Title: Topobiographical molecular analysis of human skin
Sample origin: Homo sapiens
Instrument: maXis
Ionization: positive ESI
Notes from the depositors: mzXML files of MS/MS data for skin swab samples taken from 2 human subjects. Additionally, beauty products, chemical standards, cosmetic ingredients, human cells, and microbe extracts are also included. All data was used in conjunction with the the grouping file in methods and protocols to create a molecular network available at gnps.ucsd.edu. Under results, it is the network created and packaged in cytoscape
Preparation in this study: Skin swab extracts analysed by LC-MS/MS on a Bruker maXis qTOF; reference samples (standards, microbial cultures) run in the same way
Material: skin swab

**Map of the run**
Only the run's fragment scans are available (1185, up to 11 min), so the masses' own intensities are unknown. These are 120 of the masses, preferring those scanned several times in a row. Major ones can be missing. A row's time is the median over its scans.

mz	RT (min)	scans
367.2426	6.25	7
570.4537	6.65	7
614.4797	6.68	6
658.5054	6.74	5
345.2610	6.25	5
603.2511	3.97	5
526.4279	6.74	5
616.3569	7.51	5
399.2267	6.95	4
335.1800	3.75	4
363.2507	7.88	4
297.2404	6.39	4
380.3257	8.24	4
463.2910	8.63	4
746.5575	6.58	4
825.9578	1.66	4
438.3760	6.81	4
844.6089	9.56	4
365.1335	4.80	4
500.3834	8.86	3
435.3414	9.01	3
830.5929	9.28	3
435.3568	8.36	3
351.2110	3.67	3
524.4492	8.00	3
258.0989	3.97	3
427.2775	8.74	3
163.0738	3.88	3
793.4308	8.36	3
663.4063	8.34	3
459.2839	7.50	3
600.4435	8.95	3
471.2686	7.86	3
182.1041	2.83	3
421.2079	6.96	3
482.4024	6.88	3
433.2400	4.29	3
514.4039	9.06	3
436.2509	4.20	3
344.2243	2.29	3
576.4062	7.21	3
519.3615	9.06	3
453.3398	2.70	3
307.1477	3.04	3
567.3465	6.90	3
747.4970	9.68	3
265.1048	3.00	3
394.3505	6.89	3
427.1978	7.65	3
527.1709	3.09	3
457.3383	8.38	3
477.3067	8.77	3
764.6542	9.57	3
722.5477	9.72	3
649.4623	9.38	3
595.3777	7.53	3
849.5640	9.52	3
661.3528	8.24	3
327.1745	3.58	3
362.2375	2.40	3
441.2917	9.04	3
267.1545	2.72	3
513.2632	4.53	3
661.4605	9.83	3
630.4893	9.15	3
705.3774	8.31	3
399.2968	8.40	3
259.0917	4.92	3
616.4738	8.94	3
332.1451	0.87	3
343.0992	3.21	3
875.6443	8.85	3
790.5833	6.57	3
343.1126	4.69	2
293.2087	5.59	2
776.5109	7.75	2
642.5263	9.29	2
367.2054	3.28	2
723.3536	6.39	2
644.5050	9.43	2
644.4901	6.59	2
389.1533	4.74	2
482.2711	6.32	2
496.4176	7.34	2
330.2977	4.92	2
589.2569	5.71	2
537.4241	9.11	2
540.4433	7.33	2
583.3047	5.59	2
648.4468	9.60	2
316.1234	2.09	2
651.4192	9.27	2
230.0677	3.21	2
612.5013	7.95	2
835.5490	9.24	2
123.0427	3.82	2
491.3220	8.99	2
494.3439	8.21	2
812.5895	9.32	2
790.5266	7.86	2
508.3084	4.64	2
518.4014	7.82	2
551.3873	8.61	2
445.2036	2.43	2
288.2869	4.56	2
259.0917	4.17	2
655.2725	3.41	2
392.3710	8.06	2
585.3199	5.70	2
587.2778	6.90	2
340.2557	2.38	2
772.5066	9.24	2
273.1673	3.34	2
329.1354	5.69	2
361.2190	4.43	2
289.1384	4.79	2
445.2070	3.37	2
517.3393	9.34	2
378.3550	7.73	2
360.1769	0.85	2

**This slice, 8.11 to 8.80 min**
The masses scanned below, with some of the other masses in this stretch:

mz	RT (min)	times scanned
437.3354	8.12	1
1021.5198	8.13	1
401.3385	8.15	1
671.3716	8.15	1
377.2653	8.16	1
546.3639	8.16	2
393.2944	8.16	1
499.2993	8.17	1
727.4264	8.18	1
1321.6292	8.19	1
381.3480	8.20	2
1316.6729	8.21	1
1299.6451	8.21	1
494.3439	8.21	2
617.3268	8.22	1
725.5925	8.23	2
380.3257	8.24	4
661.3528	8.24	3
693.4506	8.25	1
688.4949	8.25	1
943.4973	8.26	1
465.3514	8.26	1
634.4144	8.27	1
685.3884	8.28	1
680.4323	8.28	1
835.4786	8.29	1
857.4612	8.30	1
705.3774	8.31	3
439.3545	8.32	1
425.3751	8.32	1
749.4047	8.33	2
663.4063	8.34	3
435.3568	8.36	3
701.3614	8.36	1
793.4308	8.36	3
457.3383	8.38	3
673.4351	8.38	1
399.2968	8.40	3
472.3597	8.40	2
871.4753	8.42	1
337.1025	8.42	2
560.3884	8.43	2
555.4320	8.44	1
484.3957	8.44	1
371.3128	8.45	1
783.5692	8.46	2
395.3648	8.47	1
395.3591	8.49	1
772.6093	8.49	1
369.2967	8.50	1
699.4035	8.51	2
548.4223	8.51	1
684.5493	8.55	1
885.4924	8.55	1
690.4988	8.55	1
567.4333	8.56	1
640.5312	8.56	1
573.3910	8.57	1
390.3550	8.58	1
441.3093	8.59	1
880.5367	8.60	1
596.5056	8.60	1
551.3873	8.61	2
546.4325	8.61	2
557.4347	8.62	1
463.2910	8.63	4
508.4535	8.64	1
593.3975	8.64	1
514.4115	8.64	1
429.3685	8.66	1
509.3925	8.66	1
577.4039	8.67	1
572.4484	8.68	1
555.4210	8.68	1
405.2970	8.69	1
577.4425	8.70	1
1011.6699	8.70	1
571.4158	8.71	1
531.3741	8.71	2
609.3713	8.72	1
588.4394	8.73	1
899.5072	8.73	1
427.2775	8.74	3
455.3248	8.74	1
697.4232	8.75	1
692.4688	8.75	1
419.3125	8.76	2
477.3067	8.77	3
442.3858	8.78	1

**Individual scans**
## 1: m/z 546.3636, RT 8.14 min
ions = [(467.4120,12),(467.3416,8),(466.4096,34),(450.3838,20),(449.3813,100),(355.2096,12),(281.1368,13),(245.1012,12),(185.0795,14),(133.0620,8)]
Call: Ion formula probably C25H56NO9S+. A better scan would help confirm this.
Candidates for C25H52O9S [M+NH4]+, with the chance of each:
- CCCCCCCCCCCCCCCOCCOCCOCCOCCOCCOS(=O)(=O)O (34%)
- other (66%)
Peaks:
- 185.0795 C9H13O4+
- 245.1012 C11H17O6+
- 355.2096 C16H35O6S+
- 449.3813 C25H53O6+ (H3NO3S lost)

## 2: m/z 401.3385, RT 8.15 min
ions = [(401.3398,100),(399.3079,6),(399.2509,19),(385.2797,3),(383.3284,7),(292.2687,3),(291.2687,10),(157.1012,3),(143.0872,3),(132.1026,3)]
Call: Ion formula probably C27H45O2+. A better scan would help confirm this.

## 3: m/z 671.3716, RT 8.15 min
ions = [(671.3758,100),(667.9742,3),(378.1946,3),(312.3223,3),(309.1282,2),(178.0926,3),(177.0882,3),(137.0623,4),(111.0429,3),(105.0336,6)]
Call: C36H56NaO10+; most likely C36H56O10 as [M+Na]+. No structure assigned. Another ion of the same compound would help confirm this.
Peaks:
- 105.0336 C7H5O+
- 671.3758 precursor

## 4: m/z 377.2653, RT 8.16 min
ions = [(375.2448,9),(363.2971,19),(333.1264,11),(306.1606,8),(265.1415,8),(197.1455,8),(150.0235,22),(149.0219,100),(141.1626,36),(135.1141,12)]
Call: C23H37O4+; most likely C23H36O4 as [M+H]+. No structure assigned. A better scan would help confirm this.
Candidates for C23H36O4 [M+H]+, with the chance of each:
- 2-O-decyl 1-O-pentyl benzene-1,2-dicarboxylate, CCCCCCCCCCOC(=O)c1ccccc1C(=O)OCCCCC (12%)
- 1-O-hexyl 2-O-(7-methyloctyl) benzene-1,2-dicarboxylate, CCCCCCOC(=O)c1ccccc1C(=O)OCCCCCCC(C)C (5%)
- 1-O-heptyl 2-O-(6-methylheptyl) benzene-1,2-dicarboxylate, CCCCCCCOC(=O)c1ccccc1C(=O)OCCCCCC(C)C (4%)
- 1-O-butyl 2-O-undecyl benzene-1,2-dicarboxylate, CCCCCCCCCCCOC(=O)c1ccccc1C(=O)OCCCC (3%)
- other (76%)
Peaks:
- 141.1626 C10H21+
- 149.0219 C8H5O3+
- 265.1415 C15H21O4+

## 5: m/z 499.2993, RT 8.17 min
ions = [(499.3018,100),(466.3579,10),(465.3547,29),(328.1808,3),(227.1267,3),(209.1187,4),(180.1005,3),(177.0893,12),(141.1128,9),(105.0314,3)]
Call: Ion formula probably C28H44NaO6+. Another ion of the same compound would help confirm this.

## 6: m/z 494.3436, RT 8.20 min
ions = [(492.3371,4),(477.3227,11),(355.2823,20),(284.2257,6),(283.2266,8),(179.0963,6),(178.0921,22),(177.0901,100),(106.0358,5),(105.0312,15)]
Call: C28H48NO6+; most likely C28H44O6 as [M+NH4]+. No structure assigned. A better scan would help confirm this.
Peaks:
- 105.0312 C7H5O+
- 177.0901 C11H13O2+
- 283.2266 C17H31O3+
- 355.2823 C21H39O4+
- 477.3227 C28H45O6+ (NH3 lost)

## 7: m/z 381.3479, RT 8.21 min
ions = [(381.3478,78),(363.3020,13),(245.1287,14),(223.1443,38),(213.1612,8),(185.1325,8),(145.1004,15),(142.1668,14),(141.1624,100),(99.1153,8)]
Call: Ion formula probably C28H45+. A better scan would help confirm this.
Peaks:
- 99.1153 C7H15+
- 141.1624 C10H21+
- 145.1004 C11H13+
- 185.1325 C14H17+
- 213.1612 C16H21+
- 381.3478 precursor

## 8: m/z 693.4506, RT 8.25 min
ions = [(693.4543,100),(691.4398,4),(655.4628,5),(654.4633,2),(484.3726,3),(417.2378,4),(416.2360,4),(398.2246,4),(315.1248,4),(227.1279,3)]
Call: Composition C37H66NaO10+; not identified further. Class: Glycerolipids. Another ion of the same compound would help confirm this.
Peaks:
- 227.1279 C12H19O4+
- 315.1248 C11H23O10+
- 693.4543 precursor

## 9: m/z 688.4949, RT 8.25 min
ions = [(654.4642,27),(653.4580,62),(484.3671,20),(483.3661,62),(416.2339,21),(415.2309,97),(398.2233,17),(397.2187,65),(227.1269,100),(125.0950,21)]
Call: Ion formula probably C37H70NO10+.
Peaks:
- 125.0950 C8H13O+
- 227.1269 C12H19O4+
- 415.2309 C21H35O8+
- 483.3661 C28H51O6+
- 653.4580 C37H65O9+ (H2O + NH3 lost)

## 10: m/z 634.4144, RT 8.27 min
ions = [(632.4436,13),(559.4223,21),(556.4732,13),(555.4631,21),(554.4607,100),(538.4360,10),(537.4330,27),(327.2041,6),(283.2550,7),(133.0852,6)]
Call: C29H64NO11S+; most likely C29H60O11S as [M+NH4]+. No structure assigned.

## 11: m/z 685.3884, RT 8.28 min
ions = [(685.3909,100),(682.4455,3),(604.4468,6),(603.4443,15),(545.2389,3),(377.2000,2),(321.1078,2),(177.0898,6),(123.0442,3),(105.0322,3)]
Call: Ion formula probably C37H58NaO10+. Another ion of the same compound would help confirm this.

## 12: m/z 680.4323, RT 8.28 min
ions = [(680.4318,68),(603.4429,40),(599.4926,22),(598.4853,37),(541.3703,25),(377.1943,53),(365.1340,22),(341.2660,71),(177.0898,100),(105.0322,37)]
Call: Ion formula probably C37H62NO10+. A better scan would help confirm this.
Peaks:
- 105.0322 C7H5O+
- 177.0898 C11H13O2+
- 341.2660 C20H37O4+
- 377.1943 C21H29O6+
- 541.3703 C30H53O8+
- 680.4318 precursor

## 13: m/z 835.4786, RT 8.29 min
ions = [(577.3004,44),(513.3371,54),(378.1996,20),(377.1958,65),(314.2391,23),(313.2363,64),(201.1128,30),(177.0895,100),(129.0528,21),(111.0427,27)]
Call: C45H71O14+; most likely C45H70O14 as [M+H]+. No structure assigned.
Peaks:
- 111.0427 C6H7O2+
- 129.0528 C6H9O3+
- 177.0895 C11H13O2+
- 201.1128 C10H17O4+
- 313.2363 C18H33O4+
- 377.1958 C21H29O6+
- 513.3371 C28H49O8+
- 577.3004 C31H45O10+

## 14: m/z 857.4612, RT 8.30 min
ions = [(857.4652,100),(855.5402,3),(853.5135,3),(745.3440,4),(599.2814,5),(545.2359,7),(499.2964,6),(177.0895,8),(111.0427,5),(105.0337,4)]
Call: Appears at about the same time as scan 13, and together they fit one molecule, C45H70O14, as [M+H]+ there and [M+Na]+ here. The ion is then C45H70NaO14+.
Peaks:
- 105.0337 C7H5O+
- 499.2964 C28H44NaO6+
- 745.3440 C37H54NaO14+
- 857.4652 precursor

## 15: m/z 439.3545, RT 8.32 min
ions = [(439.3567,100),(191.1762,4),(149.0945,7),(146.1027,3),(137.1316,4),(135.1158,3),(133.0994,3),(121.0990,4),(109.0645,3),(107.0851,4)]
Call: Ion formula probably C30H47O2+.
Peaks:
- 107.0851 C8H11+
- 109.0645 C7H9O+
- 121.0990 C9H13+
- 133.0994 C10H13+
- 135.1158 C10H15+
- 137.1316 C10H17+
- 149.0945 C10H13O+
- 191.1762 C14H23+
- 439.3567 precursor

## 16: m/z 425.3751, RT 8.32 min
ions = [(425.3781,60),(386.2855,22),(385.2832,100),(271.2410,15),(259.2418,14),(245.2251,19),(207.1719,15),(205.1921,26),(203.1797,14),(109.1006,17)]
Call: Composition C30H49O+; not identified further.
Candidates for C30H48O [M+H]+, with the chance of each:
- 13(18)-Oleanen-3-one, CC1(C)CCC2(C)CCC3(C)C(=C2C1)CCC1C2(C)CCC(=O)C(C)(C)C2CCC13C (8%)
- Urs-12-en-3-one, CC1CCC2(C)CCC3(C)C(=CCC4C5(C)CCC(=O)C(C)(C)C5CCC43C)C2C1C (4%)
- other (88%)
Peaks:
- 109.1006 C8H13+
- 203.1797 C15H23+
- 205.1921 C15H25+
- 207.1719 C14H23O+
- 245.2251 C18H29+
- 259.2418 C19H31+
- 271.2410 C20H31+
- 425.3781 precursor

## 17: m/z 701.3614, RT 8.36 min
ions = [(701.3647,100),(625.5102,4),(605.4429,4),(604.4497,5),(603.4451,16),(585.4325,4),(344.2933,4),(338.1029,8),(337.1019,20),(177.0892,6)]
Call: Ion formula probably C37H58KO10+. Another ion of the same compound would help confirm this.
Peaks:
- 177.0892 C11H13O2+
- 701.3647 precursor

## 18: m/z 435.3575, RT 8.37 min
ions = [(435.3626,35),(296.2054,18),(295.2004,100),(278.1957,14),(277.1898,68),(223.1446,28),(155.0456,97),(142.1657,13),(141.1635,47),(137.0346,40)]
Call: C24H52O4P+; most likely C24H51O4P as [M+H]+. No structure assigned.
Peaks:
- 137.0346 C4H10O3P+
- 141.1635 C10H21+
- 155.0456 C4H12O4P+
- 277.1898 C14H30O3P+
- 295.2004 C14H32O4P+

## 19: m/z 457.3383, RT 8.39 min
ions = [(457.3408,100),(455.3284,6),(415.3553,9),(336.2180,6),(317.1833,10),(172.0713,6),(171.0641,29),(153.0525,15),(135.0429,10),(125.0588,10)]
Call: Elutes with scan 18, and together they fit one molecule, C24H51O4P, as [M+H]+ there and [M+Na]+ here. So this ion is probably C24H51NaO4P+.

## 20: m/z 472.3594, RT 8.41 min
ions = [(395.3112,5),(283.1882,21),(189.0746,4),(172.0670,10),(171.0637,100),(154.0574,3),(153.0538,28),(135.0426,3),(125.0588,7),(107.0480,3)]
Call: C26H50NO6+; most likely C26H46O6 as [M+NH4]+. No structure assigned. A better scan would help confirm this.
Peaks:
- 125.0588 C7H9O2+
- 153.0538 C8H9O3+
- 171.0637 C8H11O4+
- 189.0746 C8H13O5+
- 283.1882 C16H27O4+
- 395.3112 C24H43O4+ (C2H7NO2 lost)

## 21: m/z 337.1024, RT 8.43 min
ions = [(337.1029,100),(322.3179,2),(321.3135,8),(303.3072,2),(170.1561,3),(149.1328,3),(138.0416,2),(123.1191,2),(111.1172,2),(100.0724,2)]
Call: Ion formula probably C18H18NaO5+. Another ion of the same compound would help confirm this.

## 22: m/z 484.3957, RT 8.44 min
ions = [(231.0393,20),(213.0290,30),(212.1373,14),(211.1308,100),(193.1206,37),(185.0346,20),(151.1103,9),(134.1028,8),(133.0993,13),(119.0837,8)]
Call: C28H54NO5+; most likely C28H50O5 as [M+NH4]+. No structure assigned. A better scan would help confirm this.
Peaks:
- 119.0837 C9H11+
- 133.0993 C10H13+
- 151.1103 C10H15O+
- 193.1206 C12H17O2+
- 211.1308 C12H19O3+

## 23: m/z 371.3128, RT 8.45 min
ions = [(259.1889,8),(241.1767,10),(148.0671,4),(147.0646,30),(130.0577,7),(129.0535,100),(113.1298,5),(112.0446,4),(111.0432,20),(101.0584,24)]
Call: [M+H]+ of C22H42O4, probably Di(2-ethylhexyl) adipate, CCCCC(CC)COC(=O)CCCCC(=O)OCC(CC)CCCC. Class: Fatty Acyls.
Candidates for C22H42O4 [M+H]+, with the chance of each:
- Di(2-ethylhexyl) adipate, CCCCC(CC)COC(=O)CCCCC(=O)OCC(CC)CCCC (70%)
- bis(2,2,4-trimethylpentyl) hexanedioate, CC(C)CC(C)(C)COC(=O)CCCCC(=O)OCC(C)(C)CC(C)C (5%)
- Dioctyl adipate, CCCCCCCCOC(=O)CCCCC(=O)OCCCCCCCC (4%)
- other (21%)
Peaks:
- 101.0584 C5H9O2+
- 111.0432 C6H7O2+
- 129.0535 C6H9O3+
- 147.0646 C6H11O4+
- 241.1767 C14H25O3+
- 259.1889 C14H27O4+

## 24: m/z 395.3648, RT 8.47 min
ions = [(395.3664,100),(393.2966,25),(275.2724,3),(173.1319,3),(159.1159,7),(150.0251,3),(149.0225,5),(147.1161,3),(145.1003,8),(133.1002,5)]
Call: Ion formula probably C29H47+. Class: Steroids and steroid derivatives. A better scan would help confirm this.
Peaks:
- 133.1002 C10H13+
- 145.1003 C11H13+
- 147.1161 C11H15+
- 159.1159 C12H15+
- 173.1319 C13H17+
- 275.2724 C20H35+
- 395.3664 precursor

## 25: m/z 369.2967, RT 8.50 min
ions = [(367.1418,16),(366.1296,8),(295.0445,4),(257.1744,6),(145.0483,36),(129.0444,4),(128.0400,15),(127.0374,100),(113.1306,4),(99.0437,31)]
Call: C22H41O4+; most likely C22H40O4 as [M+H]+. No structure assigned.
Peaks:
- 99.0437 C5H7O2+
- 113.1306 C8H17+
- 127.0374 C6H7O3+
- 145.0483 C6H9O4+
- 257.1744 C14H25O4+

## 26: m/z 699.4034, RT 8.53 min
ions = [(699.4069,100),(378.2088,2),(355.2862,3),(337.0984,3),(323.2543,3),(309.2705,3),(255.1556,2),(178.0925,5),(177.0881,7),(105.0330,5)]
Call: Ion formula probably C38H60NaO10+. Another ion of the same compound would help confirm this.
Peaks:
- 105.0330 C7H5O+
- 355.2862 C21H39O4+
- 699.4069 precursor

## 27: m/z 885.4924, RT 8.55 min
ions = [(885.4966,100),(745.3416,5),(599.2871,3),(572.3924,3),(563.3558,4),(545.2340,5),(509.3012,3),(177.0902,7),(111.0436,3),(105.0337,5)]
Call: Ion formula probably C47H74NaO14+.
Peaks:
- 105.0337 C7H5O+
- 111.0436 C6H7O2+
- 177.0902 C11H13O2+
- 509.3012 C26H46NaO8+
- 599.2871 C33H43O10+
- 745.3416 C37H54NaO14+
- 885.4966 precursor

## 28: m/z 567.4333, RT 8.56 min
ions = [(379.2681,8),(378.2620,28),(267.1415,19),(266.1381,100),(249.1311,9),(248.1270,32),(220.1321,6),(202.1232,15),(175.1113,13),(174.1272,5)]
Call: Ion formula probably C32H59N2O6+. A better scan would help confirm this.
Peaks:
- 174.1272 C12H16N+
- 175.1113 C12H15O+
- 202.1232 C13H16NO+
- 220.1321 C13H18NO2+
- 248.1270 C14H18NO3+
- 266.1381 C14H20NO4+
- 378.2620 C22H36NO4+

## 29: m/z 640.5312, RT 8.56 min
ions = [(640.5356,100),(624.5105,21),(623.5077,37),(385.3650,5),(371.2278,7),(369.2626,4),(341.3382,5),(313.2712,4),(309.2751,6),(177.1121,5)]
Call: Tentatively CCCCCCCCCCCCCCCCCCOCCOCCOCCOCCOCCOCCOCCOCCO or a related isomer (C34H70O9, [M+NH4]+). A better scan would help confirm this.
Peaks:
- 309.2751 C20H37O2+
- 313.2712 C19H37O3+
- 341.3382 C22H45O2+
- 371.2278 C16H35O9+
- 623.5077 C34H71O9+ (NH3 lost)
- 640.5356 precursor

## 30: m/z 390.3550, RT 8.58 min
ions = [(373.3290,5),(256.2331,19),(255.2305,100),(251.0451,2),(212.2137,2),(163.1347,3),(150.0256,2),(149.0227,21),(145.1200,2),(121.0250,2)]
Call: Composition C22H48NO4+; not identified further. Some main peaks are unassigned, so the spectrum may be mixed.

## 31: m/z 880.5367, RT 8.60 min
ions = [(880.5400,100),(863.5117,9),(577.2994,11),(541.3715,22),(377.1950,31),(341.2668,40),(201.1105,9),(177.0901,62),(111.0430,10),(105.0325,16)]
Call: C47H78NO14+; most likely C47H74O14 as [M+NH4]+. No structure assigned.
Peaks:
- 105.0325 C7H5O+
- 111.0430 C6H7O2+
- 177.0901 C11H13O2+
- 201.1105 C10H17O4+
- 341.2668 C20H37O4+
- 377.1950 C21H29O6+
- 541.3715 C30H53O8+
- 577.2994 C31H45O10+
- 863.5117 C47H75O14+ (NH3 lost)
- 880.5400 precursor

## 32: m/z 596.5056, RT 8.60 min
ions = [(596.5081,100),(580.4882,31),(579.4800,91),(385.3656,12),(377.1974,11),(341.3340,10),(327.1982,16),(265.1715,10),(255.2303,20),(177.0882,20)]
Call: C32H70NO8+; most likely C32H66O8 as [M+NH4]+. No structure assigned. Class: Organooxygen compounds. A better scan would help confirm this.
Candidates for C32H66O8 [M+NH4]+, with the chance of each:
- CCCCCCCCCCCCCCCCCCOCCOCCOCCOCCOCCOCCOCCO (38%)
- other (62%)
Peaks:
- 177.0882 C11H13O2+
- 255.2303 C16H31O2+
- 327.1982 C14H31O8+
- 579.4800 C32H67O8+ (NH3 lost)
- 596.5081 precursor

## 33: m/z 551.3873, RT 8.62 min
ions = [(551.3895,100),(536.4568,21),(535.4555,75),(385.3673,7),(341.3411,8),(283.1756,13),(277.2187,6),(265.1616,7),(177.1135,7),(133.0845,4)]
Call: Composition C30H56NaO7+; not identified further. Another ion of the same compound would help confirm this.

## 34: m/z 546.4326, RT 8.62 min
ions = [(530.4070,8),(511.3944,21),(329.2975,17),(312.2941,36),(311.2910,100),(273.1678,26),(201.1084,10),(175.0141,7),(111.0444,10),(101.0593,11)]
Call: C30H60NO7+; most likely C30H56O7 as [M+NH4]+. No structure assigned.
Peaks:
- 101.0593 C5H9O2+
- 111.0444 C6H7O2+
- 273.1678 C14H25O5+
- 311.2910 C20H39O2+
- 511.3944 C30H55O6+ (H2O + NH3 lost)
- 530.4070 C29H56NO7+ (CH4 lost)

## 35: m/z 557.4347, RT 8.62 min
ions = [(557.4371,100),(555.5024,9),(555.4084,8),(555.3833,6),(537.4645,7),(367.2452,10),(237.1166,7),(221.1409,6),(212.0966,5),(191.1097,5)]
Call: Composition C30H62NaO7+; not identified further. Another ion of the same compound would help confirm this.

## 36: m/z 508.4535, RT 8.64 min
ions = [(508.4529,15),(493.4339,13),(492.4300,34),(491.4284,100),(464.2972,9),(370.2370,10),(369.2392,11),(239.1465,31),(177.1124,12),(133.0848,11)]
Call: C28H62NO6+; most likely C28H58O6 as [M+NH4]+. No structure assigned. A better scan would help confirm this.
Candidates for C28H58O6 [M+NH4]+, with the chance of each:
- 2-[2-[2-[2-(2-octadecoxyethoxy)ethoxy]ethoxy]ethoxy]ethanol, CCCCCCCCCCCCCCCCCCOCCOCCOCCOCCOCCO (36%)
- other (64%)
Peaks:
- 239.1465 C10H23O6+
- 491.4284 C28H59O6+ (NH3 lost)
- 508.4529 precursor

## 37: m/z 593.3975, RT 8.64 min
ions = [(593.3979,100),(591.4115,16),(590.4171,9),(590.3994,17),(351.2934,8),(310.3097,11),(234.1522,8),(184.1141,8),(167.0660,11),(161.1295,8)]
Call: Ion formula probably C32H58NaO8+. Another ion of the same compound would help confirm this.

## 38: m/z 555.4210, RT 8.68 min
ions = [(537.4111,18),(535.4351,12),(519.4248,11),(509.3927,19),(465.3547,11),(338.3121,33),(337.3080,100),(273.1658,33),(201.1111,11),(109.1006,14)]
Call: Ion formula probably C32H59O7+. Another ion of the same compound would help confirm this.
Peaks:
- 109.1006 C8H13+
- 201.1111 C10H17O4+
- 273.1658 C14H25O5+
- 337.3080 C22H41O2+
- 465.3547 C28H49O5+ (C4H10O2 lost)
- 537.4111 C32H57O6+ (H2O lost)

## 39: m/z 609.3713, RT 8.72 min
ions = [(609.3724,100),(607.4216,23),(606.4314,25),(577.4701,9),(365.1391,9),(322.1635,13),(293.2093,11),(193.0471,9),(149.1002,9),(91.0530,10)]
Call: Ion formula probably C32H58KO8+. Another ion of the same compound would help confirm this.

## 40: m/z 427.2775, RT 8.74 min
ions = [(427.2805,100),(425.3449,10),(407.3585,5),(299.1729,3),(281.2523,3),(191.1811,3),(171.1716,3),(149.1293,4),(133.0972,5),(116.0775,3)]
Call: Ion formula probably C25H40NaO4+. Another ion of the same compound would help confirm this.

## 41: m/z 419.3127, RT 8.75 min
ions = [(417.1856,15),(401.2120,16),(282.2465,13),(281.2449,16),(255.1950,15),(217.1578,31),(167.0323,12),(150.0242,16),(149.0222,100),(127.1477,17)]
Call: Ion formula probably C26H43O4+. A better scan would help confirm this.
Peaks:
- 127.1477 C9H19+
- 149.0222 C8H5O3+
- 167.0323 C8H7O4+
- 217.1578 C15H21O+
- 255.1950 C15H27O3+
- 281.2449 C18H33O2+

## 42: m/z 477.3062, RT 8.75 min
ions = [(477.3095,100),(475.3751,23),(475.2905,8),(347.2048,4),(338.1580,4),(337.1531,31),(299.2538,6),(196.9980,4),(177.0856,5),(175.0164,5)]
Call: Composition C26H47NaO4P+; not identified further. A better scan would help confirm this.

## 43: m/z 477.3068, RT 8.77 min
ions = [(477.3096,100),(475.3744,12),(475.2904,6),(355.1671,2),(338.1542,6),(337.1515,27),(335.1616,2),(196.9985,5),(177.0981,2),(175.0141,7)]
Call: Composition C26H47NaO4P+; not identified further. A better scan would help confirm this.

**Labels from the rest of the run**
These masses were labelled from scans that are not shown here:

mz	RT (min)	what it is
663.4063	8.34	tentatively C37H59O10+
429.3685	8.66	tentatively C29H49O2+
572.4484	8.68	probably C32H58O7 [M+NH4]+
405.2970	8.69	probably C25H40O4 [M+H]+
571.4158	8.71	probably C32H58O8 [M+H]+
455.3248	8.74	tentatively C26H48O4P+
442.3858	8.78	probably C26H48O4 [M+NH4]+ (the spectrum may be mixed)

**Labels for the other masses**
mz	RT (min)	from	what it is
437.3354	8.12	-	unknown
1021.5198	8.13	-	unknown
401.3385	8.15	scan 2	tentatively C27H45O2+
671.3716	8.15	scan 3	probably C36H56O10 [M+Na]+
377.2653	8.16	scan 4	probably C23H36O4 [M+H]+
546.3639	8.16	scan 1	tentatively C25H56NO9S+
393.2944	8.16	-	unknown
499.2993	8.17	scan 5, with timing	probably [M+Na]+ of the molecule that gives 494.3439 (C28H44O6)
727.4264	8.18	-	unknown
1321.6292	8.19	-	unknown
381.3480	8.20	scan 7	tentatively C28H45+
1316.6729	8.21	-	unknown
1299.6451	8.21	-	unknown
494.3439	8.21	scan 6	probably C28H44O6 [M+NH4]+
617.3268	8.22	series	likely an ethoxylated polymer, in a series with steps of C2H4O
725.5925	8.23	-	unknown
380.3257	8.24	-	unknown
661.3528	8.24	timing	probably [M+2Na-H]+ of the molecule that gives 634.4144 (C29H60O11S)
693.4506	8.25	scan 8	probably C37H66NaO10+
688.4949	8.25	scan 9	tentatively C37H70NO10+
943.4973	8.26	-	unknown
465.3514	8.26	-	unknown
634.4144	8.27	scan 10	probably C29H60O11S [M+NH4]+
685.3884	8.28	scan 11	tentatively C37H58NaO10+
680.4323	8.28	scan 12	tentatively C37H62NO10+
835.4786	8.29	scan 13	probably C45H70O14 [M+H]+
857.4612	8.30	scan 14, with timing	probably [M+Na]+ of the molecule that gives 835.4786 (C45H70O14)
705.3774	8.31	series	likely an ethoxylated polymer, in a series with steps of C2H4O
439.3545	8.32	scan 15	tentatively C30H47O2+
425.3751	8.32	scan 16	C30H49O+
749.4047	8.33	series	likely an ethoxylated polymer, in a series with steps of C2H4O
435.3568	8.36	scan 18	probably C24H51O4P [M+H]+
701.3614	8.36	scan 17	tentatively C37H58KO10+
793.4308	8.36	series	likely an ethoxylated polymer, in a series with steps of C2H4O
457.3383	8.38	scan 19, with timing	probably [M+Na]+ of the molecule that gives 435.3568 (C24H51O4P)
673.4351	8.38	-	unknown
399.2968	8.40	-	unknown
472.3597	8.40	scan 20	probably C26H46O6 [M+NH4]+
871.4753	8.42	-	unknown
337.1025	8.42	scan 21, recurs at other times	tentatively C18H18NaO5+ (perhaps background, or a peak's tail)
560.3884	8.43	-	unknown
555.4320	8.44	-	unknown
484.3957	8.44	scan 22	probably C28H50O5 [M+NH4]+
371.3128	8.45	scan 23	likely Di(2-ethylhexyl) adipate, C22H42O4 [M+H]+, usually a lab contaminant
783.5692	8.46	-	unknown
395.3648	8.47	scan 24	tentatively C29H47+
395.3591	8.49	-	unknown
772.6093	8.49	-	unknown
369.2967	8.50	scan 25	probably C22H40O4 [M+H]+
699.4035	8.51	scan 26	tentatively C38H60NaO10+
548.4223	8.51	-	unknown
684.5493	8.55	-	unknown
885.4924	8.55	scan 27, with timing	probably [M+Na]+ of the molecule that gives 880.5367 (C47H74O14)
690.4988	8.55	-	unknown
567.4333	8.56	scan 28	tentatively C32H59N2O6+
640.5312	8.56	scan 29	tentatively CCCCCCCCCCCCCCCCCCOCCOCCOCCOCCOCCOCCOCCOCCO or an isomer, C34H70O9 [M+NH4]+, usually a lab contaminant
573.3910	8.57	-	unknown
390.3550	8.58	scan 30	probably C22H48NO4+ (the spectrum may be mixed)
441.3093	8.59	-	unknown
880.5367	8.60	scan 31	probably C47H74O14 [M+NH4]+
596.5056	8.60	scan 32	probably C32H66O8 [M+NH4]+
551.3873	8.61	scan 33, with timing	probably [M+Na]+ of the molecule that gives 546.4325 (C30H56O7)
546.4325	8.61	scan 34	probably C30H56O7 [M+NH4]+
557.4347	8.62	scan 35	probably C30H62NaO7+
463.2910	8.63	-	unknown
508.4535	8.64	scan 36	probably C28H58O6 [M+NH4]+
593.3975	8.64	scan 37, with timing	probably [M+Na]+ of the molecule that gives 571.4158 (C32H58O8)
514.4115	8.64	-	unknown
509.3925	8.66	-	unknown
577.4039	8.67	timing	probably [M+Na]+ of the molecule that gives 572.4484 (C32H58O7)
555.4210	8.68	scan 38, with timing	probably [M+H]+ of the molecule that gives 572.4484 (C32H58O7)
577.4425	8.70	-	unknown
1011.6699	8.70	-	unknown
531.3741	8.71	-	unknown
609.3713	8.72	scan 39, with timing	probably [M+K]+ of the molecule that gives 571.4158 (C32H58O8)
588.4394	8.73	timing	probably [M+NH4]+ of the molecule that gives 571.4158 (C32H58O8)
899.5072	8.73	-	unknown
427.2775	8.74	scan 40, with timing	probably [M+Na]+ of the molecule that gives 405.2970 (C25H40O4)
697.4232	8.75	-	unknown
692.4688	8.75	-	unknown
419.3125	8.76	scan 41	tentatively C26H43O4+
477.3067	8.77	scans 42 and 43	probably C26H47NaO4P+

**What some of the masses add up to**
- At 8.21 min, 2 masses probably come from one molecule, C28H44O6: 494.3439 [M+NH4]+ and 499.2993 [M+Na]+.
- At 8.27 min, 2 masses probably come from one molecule, C29H60O11S: 634.4144 [M+NH4]+ and 661.3528 [M+2Na-H]+.
- At 8.29 min, 2 masses probably come from one molecule, C45H70O14: 835.4786 [M+H]+ and 857.4612 [M+Na]+.
- At 8.36 min, 2 masses probably come from one molecule, C24H51O4P: 435.3568 [M+H]+ and 457.3383 [M+Na]+.
- At 8.60 min, 2 masses probably come from one molecule, C47H74O14: 880.5367 [M+NH4]+ and 885.4924 [M+Na]+.
- At 8.61 min, 2 masses probably come from one molecule, C30H56O7: 546.4325 [M+NH4]+ and 551.3873 [M+Na]+.
- At 8.68 min, 3 masses probably come from one molecule, C32H58O7: 572.4484 [M+NH4]+, 555.4210 [M+H]+ and 577.4039 [M+Na]+.
- At 8.69 min, 2 masses probably come from one molecule, C25H40O4: 405.2970 [M+H]+ and 427.2775 [M+Na]+.
- At 8.71 min, 4 masses probably come from one molecule, C32H58O8: 571.4158 [M+H]+, 593.3975 [M+Na]+, 588.4394 [M+NH4]+ and 609.3713 [M+K]+.